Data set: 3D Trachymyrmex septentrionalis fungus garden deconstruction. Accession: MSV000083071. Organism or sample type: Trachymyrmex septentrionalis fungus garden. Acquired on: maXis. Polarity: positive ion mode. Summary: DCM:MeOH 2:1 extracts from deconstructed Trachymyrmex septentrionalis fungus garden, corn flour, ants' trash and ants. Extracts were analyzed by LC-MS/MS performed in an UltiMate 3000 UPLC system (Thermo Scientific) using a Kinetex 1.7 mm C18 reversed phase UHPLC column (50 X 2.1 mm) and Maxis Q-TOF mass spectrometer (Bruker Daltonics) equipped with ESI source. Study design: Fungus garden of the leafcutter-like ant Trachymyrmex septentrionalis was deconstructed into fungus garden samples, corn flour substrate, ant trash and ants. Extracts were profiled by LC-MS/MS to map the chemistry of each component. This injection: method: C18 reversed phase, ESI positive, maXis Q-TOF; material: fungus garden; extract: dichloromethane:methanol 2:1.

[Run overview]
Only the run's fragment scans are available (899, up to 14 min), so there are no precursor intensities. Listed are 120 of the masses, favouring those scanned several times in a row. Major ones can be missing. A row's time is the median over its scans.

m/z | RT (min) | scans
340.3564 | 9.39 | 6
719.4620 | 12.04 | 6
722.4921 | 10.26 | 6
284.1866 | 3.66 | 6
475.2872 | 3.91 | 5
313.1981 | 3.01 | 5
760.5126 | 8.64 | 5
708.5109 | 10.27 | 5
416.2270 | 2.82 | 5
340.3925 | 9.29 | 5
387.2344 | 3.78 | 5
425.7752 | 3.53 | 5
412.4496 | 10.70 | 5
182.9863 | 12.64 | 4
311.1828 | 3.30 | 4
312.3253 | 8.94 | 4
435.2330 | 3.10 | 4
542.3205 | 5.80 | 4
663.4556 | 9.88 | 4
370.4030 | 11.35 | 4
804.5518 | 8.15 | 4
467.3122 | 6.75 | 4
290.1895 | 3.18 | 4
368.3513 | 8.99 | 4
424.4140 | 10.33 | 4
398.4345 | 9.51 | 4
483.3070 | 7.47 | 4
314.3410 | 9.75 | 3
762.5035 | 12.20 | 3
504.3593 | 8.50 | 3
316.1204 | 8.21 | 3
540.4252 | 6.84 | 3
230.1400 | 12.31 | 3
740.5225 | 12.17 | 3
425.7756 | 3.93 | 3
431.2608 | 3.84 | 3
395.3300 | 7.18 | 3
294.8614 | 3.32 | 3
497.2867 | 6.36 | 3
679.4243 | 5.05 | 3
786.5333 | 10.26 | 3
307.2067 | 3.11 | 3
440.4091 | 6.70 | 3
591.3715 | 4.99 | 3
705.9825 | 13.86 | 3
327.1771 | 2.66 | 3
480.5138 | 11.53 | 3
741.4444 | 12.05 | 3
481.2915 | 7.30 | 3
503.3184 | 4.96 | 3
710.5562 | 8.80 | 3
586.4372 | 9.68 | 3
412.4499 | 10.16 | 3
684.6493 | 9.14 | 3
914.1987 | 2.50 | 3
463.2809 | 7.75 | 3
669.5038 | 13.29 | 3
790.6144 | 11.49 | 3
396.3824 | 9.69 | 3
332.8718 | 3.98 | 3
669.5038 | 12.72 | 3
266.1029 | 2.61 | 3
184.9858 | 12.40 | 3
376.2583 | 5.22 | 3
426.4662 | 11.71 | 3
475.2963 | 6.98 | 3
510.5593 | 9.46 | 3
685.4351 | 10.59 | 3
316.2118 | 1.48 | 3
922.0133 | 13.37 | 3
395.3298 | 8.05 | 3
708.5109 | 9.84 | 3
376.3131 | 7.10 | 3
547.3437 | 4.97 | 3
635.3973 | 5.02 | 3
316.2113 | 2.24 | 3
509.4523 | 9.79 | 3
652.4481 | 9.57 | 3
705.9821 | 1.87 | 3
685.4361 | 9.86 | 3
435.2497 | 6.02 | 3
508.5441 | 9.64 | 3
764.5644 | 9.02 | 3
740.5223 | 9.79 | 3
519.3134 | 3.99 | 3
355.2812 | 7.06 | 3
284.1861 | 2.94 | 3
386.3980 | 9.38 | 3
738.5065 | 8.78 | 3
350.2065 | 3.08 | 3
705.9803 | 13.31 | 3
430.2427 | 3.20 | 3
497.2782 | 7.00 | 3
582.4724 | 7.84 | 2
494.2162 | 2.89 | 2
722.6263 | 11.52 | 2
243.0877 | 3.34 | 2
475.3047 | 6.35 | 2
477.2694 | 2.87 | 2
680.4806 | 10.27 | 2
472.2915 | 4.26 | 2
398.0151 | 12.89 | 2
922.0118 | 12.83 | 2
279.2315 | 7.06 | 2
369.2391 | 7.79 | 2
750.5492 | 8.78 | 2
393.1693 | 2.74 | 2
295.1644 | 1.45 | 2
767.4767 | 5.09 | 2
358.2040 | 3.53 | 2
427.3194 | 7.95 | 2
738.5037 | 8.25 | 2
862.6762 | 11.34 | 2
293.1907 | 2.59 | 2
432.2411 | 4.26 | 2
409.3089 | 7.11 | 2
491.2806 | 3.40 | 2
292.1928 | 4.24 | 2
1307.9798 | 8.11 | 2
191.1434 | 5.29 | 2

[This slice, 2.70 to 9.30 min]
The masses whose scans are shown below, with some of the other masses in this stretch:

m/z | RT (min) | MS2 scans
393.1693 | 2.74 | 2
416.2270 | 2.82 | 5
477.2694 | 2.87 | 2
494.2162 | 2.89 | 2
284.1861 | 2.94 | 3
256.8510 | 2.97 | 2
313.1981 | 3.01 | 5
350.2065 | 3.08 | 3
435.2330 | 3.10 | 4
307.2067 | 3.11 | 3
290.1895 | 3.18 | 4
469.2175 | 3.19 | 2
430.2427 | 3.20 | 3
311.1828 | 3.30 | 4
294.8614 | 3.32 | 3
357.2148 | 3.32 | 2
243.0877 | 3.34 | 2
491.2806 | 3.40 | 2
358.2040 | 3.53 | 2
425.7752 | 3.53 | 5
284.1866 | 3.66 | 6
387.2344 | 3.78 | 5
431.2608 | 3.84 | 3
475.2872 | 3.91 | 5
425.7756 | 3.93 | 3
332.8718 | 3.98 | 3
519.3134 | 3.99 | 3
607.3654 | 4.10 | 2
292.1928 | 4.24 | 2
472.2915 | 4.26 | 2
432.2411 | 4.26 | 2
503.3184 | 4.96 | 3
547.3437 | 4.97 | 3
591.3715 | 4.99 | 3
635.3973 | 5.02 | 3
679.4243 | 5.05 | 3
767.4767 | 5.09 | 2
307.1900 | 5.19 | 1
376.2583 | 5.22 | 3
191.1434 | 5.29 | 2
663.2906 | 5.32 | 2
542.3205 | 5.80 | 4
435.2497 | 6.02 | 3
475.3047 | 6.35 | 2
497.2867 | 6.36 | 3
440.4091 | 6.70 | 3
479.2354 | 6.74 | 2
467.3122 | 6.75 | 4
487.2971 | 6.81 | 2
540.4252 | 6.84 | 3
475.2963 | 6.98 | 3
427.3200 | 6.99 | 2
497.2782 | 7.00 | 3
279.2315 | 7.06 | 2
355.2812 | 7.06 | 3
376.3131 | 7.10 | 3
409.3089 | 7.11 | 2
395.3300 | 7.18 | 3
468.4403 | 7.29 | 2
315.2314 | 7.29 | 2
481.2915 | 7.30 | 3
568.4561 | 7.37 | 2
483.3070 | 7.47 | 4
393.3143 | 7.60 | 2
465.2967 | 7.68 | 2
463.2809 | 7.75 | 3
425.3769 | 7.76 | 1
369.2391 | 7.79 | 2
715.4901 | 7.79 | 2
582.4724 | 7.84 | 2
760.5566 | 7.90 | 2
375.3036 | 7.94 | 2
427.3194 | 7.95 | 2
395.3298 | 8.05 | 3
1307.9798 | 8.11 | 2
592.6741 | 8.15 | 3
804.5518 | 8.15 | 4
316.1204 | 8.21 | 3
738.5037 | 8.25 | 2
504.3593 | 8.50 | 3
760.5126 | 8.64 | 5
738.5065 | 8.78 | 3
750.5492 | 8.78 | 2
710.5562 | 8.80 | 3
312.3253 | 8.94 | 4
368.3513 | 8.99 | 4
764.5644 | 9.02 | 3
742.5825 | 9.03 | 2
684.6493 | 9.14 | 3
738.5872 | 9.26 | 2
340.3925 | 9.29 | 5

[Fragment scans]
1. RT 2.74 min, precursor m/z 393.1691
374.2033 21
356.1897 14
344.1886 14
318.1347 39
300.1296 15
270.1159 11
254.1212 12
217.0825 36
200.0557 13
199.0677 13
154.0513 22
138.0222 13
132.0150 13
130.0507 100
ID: C16H29N2O7S+; most likely C16H28N2O7S as [M+H]+. No structure assigned.
Assigned peaks:
130.0507 = C5H8NO3+
138.0222 = C3H8NO3S+
154.0513 = C7H8NO3+
199.0677 = C9H13NO2S+•
200.0557 = C8H10NO5+
217.0825 = C8H13N2O5+
254.1212 = C13H20NO2S+
270.1159 = C13H20NO3S+

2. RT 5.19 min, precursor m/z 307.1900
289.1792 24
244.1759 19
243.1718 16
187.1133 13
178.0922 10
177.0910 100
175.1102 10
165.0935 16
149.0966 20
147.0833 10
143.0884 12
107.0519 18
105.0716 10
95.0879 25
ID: The ion is C18H27O4+.
Assigned peaks:
149.0966 = C10H13O+
177.0910 = C11H13O2+
187.1133 = C13H15O+
289.1792 = C18H25O3+ loss of H2O

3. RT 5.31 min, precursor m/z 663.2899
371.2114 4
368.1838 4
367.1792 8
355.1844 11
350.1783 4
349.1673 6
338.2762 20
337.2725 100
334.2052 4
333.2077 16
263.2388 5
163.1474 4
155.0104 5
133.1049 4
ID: Formula only (level 4): C32H41F3N6O4S, [M+H]+.
Assigned peaks:
133.1049 = C7H17S+
155.0104 = C8H2F3+

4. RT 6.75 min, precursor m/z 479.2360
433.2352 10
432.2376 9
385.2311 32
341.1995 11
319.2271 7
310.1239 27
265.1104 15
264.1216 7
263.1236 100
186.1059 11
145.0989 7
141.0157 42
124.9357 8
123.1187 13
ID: Ion formula probably C22H36N2NaO8+. A better scan would help confirm this.
Assigned peaks:
264.1216 = C12H19NNaO4+
433.2352 = C21H34N2NaO6+ loss of CH2O2

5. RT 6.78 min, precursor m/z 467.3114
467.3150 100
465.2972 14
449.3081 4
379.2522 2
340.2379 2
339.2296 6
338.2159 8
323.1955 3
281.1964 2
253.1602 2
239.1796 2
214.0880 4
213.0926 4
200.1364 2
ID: The ion is C28H44NaO4+. Another ion of the same compound would help confirm this.

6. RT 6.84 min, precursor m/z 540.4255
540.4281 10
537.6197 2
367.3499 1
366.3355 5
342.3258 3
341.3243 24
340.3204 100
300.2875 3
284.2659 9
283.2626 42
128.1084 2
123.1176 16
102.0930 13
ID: C31H58NO6+; most likely C31H57NO6 as [M+H]+. No structure assigned. Likely class: Fatty Acyls.
Assigned peaks:
123.1176 = C9H15+
283.2626 = C18H35O2+
340.3204 = C21H42NO2+
366.3355 = C23H44NO2+
540.4281 = C31H58NO6+ (precursor)
Chance of each structure for C31H57NO6 [M+H]+:
CCCCCCCCCCCCCCCC(=O)OCCN1C(C)(C)CC(OC(=O)CCC(=O)O)CC1(C)C (in silico) (23%)
something else (77%)

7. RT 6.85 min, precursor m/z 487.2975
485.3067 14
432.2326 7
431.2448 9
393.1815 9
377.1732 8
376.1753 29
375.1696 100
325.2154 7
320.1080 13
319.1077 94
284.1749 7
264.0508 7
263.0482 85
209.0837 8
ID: The ion is C29H44O4P+. A better scan would help confirm this.

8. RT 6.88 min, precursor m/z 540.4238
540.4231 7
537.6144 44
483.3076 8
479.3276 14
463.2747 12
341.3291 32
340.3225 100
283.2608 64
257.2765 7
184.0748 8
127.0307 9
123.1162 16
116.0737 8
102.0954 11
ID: Ion formula probably C31H58NO6+.
Assigned peaks:
123.1162 = C9H15+
340.3225 = C21H42NO2+
540.4231 = C31H58NO6+ (precursor)

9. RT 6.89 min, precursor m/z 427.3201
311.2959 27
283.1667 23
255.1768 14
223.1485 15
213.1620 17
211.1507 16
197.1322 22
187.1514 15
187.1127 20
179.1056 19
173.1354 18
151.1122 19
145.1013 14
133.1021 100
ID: Ion formula probably C28H43O3+.
Assigned peaks:
133.1021 = C10H13+
145.1013 = C11H13+
151.1122 = C10H15O+
187.1127 = C13H15O+
197.1322 = C15H17+
223.1485 = C17H19+
255.1768 = C18H23O+
311.2959 = C20H39O2+

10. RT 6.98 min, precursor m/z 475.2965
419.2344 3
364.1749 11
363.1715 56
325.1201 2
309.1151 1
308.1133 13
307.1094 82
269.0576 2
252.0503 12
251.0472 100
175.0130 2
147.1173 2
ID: C28H44O4P+; most likely C28H43O4P as [M+H]+. No structure assigned. Likely class: Organic phosphoric acids and derivatives.
Assigned peaks:
251.0472 = C12H12O4P+
307.1094 = C16H20O4P+
363.1715 = C20H28O4P+

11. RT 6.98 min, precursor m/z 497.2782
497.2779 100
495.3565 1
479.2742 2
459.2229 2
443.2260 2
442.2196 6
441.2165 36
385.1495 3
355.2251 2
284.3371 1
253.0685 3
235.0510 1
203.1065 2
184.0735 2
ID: Elutes with scan 10, and the two masses fit one molecule, C28H43O4P, as [M+H]+ there and [M+Na]+ here. From this scan alone: [M+H]+ of C24H40N4O5S; best candidate, uncertain: Cc1c(C)c(S(=O)(=O)NC(N)=NCCCC(N)C(=O)OC(C)(C)C)c(C)c2c1OC(C)(C)CC2. A better scan would help confirm this.
Assigned peaks:
203.1065 = C13H15O2+
253.0685 = C16H13OS+
441.2165 = C20H33N4O5S+ loss of C4H8
497.2779 = C24H41N4O5S+ (precursor)
Chance of each structure for C24H40N4O5S [M+H]+:
Cc1c(C)c(S(=O)(=O)NC(N)=NCCCC(N)C(=O)OC(C)(C)C)c(C)c2c1OC(C)(C)CC2 (53%)
something else (47%)

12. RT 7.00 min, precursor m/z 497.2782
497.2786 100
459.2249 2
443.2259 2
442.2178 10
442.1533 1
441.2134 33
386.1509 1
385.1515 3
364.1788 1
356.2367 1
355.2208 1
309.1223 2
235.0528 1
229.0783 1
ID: Appears at about the same time as scan 10, and the two masses fit one molecule, C28H43O4P, as [M+H]+ there and [M+Na]+ here. Going by this scan only: Ion formula probably C24H41N4O5S+. A better scan would help confirm this.

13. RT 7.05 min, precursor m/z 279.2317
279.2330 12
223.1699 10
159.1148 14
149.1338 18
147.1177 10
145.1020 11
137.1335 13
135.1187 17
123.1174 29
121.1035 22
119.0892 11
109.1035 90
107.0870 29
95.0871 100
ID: The ion is C18H31O2+. A better scan would help confirm this. Some main peaks are unassigned, so the spectrum may be mixed.

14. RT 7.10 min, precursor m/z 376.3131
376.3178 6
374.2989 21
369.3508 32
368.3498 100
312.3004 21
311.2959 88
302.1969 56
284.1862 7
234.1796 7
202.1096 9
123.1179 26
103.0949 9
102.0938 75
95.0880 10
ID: Fragments with one fitting formula: 123.1179 C9H15+.

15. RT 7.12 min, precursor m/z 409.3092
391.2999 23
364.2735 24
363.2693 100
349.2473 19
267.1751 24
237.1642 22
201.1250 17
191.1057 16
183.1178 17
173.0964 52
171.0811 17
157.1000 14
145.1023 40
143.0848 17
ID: Ion formula probably C28H41O2+. A better scan would help confirm this.
Assigned peaks:
145.1023 = C11H13+
171.0811 = C12H11O+
173.0964 = C12H13O+
183.1178 = C14H15+
237.1642 = C18H21+
267.1751 = C19H23O+
363.2693 = C26H35O+ loss of C2H6O
391.2999 = C28H39O+ loss of H2O

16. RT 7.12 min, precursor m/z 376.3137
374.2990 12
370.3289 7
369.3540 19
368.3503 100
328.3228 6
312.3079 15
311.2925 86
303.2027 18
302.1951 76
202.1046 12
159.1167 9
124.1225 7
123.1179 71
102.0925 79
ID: Fragments with one fitting formula: 159.1167 C12H15+, 123.1179 C9H15+, 102.0925 C5H12NO+.

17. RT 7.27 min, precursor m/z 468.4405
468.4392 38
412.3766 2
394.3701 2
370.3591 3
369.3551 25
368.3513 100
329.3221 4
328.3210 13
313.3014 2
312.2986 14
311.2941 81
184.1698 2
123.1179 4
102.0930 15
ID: Tentatively CCCCCCCCCCCCCCCCCC(=O)OCCN1C(C)(C)CC(O)CC1(C)C or a related isomer (C29H57NO3, [M+H]+).
Assigned peaks:
123.1179 = C9H15+
311.2941 = C20H39O2+
328.3210 = C20H42NO2+
368.3513 = C23H46NO2+
468.4392 = C29H58NO3+ (precursor)

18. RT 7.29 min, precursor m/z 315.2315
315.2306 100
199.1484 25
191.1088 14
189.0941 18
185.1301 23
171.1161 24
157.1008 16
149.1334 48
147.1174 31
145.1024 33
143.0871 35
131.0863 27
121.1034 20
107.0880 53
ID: The ion is C21H31O2+.
Assigned peaks:
131.0863 = C10H11+
143.0871 = C11H11+
145.1024 = C11H13+
147.1174 = C11H15+
149.1334 = C11H17+
157.1008 = C12H13+
199.1484 = C15H19+
315.2306 = C21H31O2+ (precursor)

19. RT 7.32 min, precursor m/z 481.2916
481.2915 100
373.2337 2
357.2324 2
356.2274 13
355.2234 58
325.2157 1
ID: C28H42NaO5+; most likely C28H42O5 as [M+Na]+. No structure assigned. Likely class: Prenol lipids. A better scan would help confirm this.
Assigned peaks:
355.2234 = C21H32NaO3+
481.2915 = C28H42NaO5+ (precursor)
Chance of each structure for C28H42O5 [M+Na]+:
Chaxine B, CC(C)C(C)C=CC(C)C1CCC2C(=CC(=O)OC3(C)CCC(O)CC3=O)C(=O)CCC21C (29%)
CC(C)C(C)C=CC(C)C1CCC2C(=CC(=O)OC3CCC(C)(O)C(=O)C3)C(=O)CCC21C (4%)
something else (67%)

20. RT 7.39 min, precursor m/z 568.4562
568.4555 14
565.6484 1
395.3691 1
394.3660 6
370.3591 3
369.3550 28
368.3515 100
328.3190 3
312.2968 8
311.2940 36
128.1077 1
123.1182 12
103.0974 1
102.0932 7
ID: C33H62NO6+; most likely C33H61NO6 as [M+H]+. No structure assigned.
Assigned peaks:
123.1182 = C9H15+
311.2940 = C20H39O2+
368.3515 = C23H46NO2+
568.4555 = C33H62NO6+ (precursor)
Chance of each structure for C33H61NO6 [M+H]+:
CCCCCCCCCCCCCCCCCC(=O)OCCN1C(C)(C)CC(OC(=O)CCC(=O)O)CC1(C)C (in silico) (21%)
something else (79%)

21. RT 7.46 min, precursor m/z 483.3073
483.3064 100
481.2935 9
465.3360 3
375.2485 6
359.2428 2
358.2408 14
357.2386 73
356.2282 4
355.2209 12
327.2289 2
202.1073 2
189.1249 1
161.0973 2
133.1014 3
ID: Ion formula probably C28H44NaO5+. A better scan would help confirm this.

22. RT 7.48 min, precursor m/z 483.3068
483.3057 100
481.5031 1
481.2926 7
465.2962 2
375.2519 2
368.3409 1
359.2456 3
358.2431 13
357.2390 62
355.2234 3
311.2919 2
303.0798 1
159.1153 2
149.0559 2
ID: No annotation.

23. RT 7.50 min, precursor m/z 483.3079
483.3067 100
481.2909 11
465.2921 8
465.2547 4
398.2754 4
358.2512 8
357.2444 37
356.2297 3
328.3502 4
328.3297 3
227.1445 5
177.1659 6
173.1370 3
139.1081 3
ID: C28H44NaO5+; most likely C28H44O5 as [M+Na]+. No structure assigned. A better scan would help confirm this.
Assigned peaks:
227.1445 = C16H19O+
357.2444 = C23H33O3+
483.3067 = C28H44NaO5+ (precursor)

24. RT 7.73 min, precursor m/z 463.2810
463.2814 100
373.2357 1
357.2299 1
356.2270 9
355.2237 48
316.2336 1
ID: C28H40NaO4+; most likely C28H40O4 as [M+Na]+. No structure assigned.
Assigned peaks:
355.2237 = C21H32NaO3+
463.2814 = C28H40NaO4+ (precursor)
Chance of each structure for C28H40O4 [M+Na]+:
Jiangxienone, CC(C)C(C)C=CC(C)C1CCC2C(=CC(=O)OC3(C)CCC=CC3=O)C(=O)CCC21C (48%)
something else (52%)

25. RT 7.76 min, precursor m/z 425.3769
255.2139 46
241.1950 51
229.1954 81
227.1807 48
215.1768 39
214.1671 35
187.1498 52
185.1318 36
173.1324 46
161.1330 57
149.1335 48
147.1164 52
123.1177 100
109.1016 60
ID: The ion is C30H49O+. Likely class: Prenol lipids.
Assigned peaks:
109.1016 = C8H13+
123.1177 = C9H15+
147.1164 = C11H15+
149.1335 = C11H17+
161.1330 = C12H17+
173.1324 = C13H17+
187.1498 = C14H19+
227.1807 = C17H23+
229.1954 = C17H25+
241.1950 = C18H25+

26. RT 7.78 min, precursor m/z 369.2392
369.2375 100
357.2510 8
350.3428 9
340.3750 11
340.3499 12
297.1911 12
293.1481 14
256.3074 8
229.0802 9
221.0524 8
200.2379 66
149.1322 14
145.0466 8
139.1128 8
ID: The ion is C22H34NaO3+. Another ion of the same compound would help confirm this.

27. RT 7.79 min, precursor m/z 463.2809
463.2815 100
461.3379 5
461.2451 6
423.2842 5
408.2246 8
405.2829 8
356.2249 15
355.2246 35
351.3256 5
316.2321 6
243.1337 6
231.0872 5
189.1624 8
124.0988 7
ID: Ion formula probably C28H40NaO4+. A better scan would help confirm this.

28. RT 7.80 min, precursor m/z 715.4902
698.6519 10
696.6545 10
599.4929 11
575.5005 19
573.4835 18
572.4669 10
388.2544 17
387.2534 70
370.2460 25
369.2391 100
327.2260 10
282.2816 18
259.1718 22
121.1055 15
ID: Ion formula probably C44H68NaO6+. Another ion of the same compound would help confirm this.
Assigned peaks:
259.1718 = C17H23O2+
369.2391 = C22H34NaO3+

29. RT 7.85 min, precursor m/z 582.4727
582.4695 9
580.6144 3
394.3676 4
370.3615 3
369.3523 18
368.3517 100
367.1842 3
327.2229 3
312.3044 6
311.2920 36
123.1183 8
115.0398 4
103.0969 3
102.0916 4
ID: Ion formula probably C34H64NO6+. A better scan would help confirm this.
Assigned peaks:
123.1183 = C9H15+
368.3517 = C23H46NO2+
582.4695 = C34H64NO6+ (precursor)

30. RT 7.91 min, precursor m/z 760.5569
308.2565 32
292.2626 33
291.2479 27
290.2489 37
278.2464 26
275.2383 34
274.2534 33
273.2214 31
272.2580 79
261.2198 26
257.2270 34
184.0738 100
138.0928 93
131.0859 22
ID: Fragments with one fitting formula: 138.0928 C8H12NO+, 131.0859 C10H11+.

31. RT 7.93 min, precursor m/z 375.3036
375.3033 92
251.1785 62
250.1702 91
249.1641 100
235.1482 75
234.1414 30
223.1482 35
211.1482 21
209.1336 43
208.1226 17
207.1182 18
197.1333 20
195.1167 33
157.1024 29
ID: Ion formula probably C28H39+. Possibly formed in the source.
Assigned peaks:
157.1024 = C12H13+
195.1167 = C15H15+
197.1333 = C15H17+
207.1182 = C16H15+
209.1336 = C16H17+
211.1482 = C16H19+
223.1482 = C17H19+
234.1414 = C18H18+•
235.1482 = C18H19+
249.1641 = C19H21+
375.3033 = C28H39+ (precursor)

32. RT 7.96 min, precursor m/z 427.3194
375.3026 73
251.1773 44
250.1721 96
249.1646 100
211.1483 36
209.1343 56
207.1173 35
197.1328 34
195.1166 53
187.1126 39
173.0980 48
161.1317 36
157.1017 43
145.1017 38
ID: Ion formula probably C28H43O3+.

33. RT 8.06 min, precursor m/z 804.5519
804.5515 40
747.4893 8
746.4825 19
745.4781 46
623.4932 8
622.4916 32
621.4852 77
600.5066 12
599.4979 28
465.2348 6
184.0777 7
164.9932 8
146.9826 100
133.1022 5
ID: Tentatively the lipid PC 36:4 (C44H80NO8P, [M+Na]+).
Assigned peaks:
133.1022 = C10H13+
146.9826 = C2H5NaO4P+
164.9932 = C2H7NaO5P+
622.4916 = C35H70NNaO4P+
745.4781 = C41H71NaO8P+ loss of C3H9N
804.5515 = C44H80NNaO8P+ (precursor)

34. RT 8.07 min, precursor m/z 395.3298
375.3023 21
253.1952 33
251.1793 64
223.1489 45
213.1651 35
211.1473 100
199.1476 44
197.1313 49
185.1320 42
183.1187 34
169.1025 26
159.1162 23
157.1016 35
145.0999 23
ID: The ion is C28H43O+.

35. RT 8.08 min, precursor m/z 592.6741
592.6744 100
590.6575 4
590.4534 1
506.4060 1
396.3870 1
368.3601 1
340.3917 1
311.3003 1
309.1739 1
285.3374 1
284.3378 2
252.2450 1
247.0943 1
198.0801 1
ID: Ion formula probably C41H86N+.

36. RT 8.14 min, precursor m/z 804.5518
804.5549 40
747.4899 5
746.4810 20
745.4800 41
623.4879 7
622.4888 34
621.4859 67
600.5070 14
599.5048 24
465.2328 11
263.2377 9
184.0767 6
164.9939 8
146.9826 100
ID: Tentatively the lipid PC 36:4 (C44H80NO8P, [M+Na]+).
Assigned peaks:
146.9826 = C2H5NaO4P+
164.9939 = C2H7NaO5P+
184.0767 = C12H10NO+
263.2377 = C18H31O+
745.4800 = C41H71NaO8P+ loss of C3H9N
804.5549 = C44H80NNaO8P+ (precursor)

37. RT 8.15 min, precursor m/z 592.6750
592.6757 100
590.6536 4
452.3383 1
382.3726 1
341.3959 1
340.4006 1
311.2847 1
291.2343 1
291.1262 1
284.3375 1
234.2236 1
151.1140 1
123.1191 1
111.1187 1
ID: The ion is C41H86N+. A better scan would help confirm this.

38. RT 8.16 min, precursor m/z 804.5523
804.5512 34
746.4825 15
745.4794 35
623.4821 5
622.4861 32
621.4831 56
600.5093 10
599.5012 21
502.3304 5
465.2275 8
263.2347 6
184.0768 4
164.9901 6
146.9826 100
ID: Tentatively the lipid PC 36:4 (C44H80NO8P, [M+Na]+).
Assigned peaks:
146.9826 = C2H5NaO4P+
263.2347 = C16H32NaO+
600.5093 = C33H72NNaO4P+
745.4794 = C41H71NaO8P+ loss of C3H9N
804.5512 = C44H80NNaO8P+ (precursor)

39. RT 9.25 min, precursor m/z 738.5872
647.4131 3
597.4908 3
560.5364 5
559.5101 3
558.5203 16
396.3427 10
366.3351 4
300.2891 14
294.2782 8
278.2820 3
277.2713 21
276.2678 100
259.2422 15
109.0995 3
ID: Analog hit: HexCer 36:3;O2 | [M+H]+ | delta +14.0157 | +CH2. Likely C43H79NO8, observed as [M+H]+. Likely change: one more CH2 (methylated form or homolog). The scaffold is a hypothesis.
Assigned peaks:
259.2422 = C19H31+
276.2678 = C19H34N+
294.2782 = C19H36NO+
300.2891 = C18H38NO2+

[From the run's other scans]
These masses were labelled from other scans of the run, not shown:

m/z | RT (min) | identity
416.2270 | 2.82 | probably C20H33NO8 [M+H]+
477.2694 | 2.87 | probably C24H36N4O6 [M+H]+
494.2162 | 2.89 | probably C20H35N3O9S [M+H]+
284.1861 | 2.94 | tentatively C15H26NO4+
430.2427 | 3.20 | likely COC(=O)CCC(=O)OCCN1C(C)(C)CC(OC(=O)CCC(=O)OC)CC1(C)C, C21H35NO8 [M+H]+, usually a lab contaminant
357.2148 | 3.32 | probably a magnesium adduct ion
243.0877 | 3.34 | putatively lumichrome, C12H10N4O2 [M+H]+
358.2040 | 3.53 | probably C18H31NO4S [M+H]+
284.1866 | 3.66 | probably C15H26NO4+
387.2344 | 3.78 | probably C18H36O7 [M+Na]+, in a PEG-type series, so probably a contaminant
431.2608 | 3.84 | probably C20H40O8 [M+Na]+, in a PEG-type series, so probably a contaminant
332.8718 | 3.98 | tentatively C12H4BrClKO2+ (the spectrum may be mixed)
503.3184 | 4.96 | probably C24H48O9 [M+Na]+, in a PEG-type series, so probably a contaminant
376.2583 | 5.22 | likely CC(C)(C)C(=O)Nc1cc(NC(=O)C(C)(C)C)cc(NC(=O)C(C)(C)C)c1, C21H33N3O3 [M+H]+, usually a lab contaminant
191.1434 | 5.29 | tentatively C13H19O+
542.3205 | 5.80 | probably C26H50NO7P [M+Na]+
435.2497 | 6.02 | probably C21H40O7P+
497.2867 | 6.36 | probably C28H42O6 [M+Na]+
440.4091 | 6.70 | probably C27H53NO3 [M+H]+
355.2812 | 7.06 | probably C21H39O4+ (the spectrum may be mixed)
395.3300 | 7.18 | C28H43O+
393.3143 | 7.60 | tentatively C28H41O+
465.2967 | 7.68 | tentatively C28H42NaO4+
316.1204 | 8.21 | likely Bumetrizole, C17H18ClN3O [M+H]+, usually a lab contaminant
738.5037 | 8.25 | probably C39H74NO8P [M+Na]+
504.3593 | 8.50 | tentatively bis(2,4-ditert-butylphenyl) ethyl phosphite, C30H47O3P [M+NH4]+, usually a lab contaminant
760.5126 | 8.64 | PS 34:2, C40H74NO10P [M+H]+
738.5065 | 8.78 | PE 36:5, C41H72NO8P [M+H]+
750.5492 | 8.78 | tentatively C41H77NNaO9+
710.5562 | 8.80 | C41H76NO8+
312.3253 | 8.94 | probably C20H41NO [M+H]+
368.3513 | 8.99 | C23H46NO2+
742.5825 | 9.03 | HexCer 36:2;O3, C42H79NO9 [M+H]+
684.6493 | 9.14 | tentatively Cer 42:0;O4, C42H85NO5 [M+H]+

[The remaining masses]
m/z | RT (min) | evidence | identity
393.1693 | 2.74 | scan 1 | probably C16H28N2O7S [M+H]+
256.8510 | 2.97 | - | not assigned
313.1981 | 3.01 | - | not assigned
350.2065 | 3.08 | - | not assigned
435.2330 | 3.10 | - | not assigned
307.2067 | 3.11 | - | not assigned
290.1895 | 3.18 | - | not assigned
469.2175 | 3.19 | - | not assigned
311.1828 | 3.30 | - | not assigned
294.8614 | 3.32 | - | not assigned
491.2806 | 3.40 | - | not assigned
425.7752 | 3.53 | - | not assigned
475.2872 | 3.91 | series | probably a PEG-type polymer or detergent, in a series with steps of C2H4O
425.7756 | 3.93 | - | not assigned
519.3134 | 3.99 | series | probably a PEG-type polymer or detergent, in a series with steps of C2H4O
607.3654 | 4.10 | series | probably a PEG-type polymer or detergent, in a series with steps of C2H4O
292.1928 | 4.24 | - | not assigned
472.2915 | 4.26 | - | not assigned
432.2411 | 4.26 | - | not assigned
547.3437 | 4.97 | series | probably a PEG-type polymer or detergent, in a series with steps of C2H4O
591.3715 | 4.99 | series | probably a PEG-type polymer or detergent, in a series with steps of C2H4O
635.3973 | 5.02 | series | probably a PEG-type polymer or detergent, in a series with steps of C2H4O
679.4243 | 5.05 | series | probably a PEG-type polymer or detergent, in a series with steps of C2H4O
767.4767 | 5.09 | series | probably a PEG-type polymer or detergent, in a series with steps of C2H4O
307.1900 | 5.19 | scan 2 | C18H27O4+
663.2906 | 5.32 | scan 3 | probably C32H41F3N6O4S [M+H]+
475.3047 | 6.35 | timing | probably [M+H]+ of the molecule that gives 497.2867 (C28H42O6)
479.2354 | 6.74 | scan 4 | tentatively C22H36N2NaO8+
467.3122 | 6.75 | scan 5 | probably C28H44NaO4+
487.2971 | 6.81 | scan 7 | probably C29H44O4P+
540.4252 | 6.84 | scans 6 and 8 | probably C31H57NO6 [M+H]+
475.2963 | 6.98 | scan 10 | probably C28H43O4P [M+H]+
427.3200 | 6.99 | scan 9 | tentatively C28H43O3+
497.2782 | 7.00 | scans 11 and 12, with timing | tentatively Cc1c(C)c(S(=O)(=O)NC(N)=NCCCC(N)C(=O)OC(C)(C)C)c(C)c2c1OC(C)(C)CC2, C24H40N4O5S [M+H]+, though it may just be [M+Na]+ of the molecule that gives 475.2963 (C28H43O4P)
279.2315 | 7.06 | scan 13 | probably C18H31O2+ (the spectrum may be mixed)
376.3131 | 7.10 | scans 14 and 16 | not assigned
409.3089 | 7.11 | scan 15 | tentatively C28H41O2+
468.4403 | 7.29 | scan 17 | tentatively CCCCCCCCCCCCCCCCCC(=O)OCCN1C(C)(C)CC(O)CC1(C)C or an isomer, C29H57NO3 [M+H]+, usually a lab contaminant
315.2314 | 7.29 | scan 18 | C21H31O2+
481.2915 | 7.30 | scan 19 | probably C28H42O5 [M+Na]+
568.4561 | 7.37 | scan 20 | probably C33H61NO6 [M+H]+
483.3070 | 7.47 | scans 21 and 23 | probably C28H44O5 [M+Na]+
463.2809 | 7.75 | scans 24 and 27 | probably C28H40O4 [M+Na]+
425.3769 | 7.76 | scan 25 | C30H49O+
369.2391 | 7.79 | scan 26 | probably C22H34NaO3+
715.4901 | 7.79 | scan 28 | tentatively C44H68NaO6+
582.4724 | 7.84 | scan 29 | tentatively C34H64NO6+
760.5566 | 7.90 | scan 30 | not assigned
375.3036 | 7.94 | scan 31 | tentatively C28H39+
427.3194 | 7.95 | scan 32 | tentatively C28H43O3+
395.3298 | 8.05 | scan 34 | probably C28H43O+
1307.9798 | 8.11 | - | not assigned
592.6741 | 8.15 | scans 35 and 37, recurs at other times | tentatively C41H86N+ (perhaps background, or a peak's tail)
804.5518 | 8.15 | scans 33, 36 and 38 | tentatively PC 36:4, C44H80NO8P [M+Na]+
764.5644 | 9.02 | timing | probably [M+Na]+ of the molecule that gives 742.5825 (HexCer 36:2;O3)
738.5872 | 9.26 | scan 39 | probably C43H79NO8 [M+H]+
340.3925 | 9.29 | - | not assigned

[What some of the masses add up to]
- At 6.36 min, 2 masses probably come from one molecule, C28H42O6: 497.2867 [M+Na]+ and 475.3047 [M+H]+.
- At 9.03 min, 2 masses probably come from one molecule, HexCer 36:2;O3 (C42H79NO9): 742.5825 [M+H]+ and 764.5644 [M+Na]+.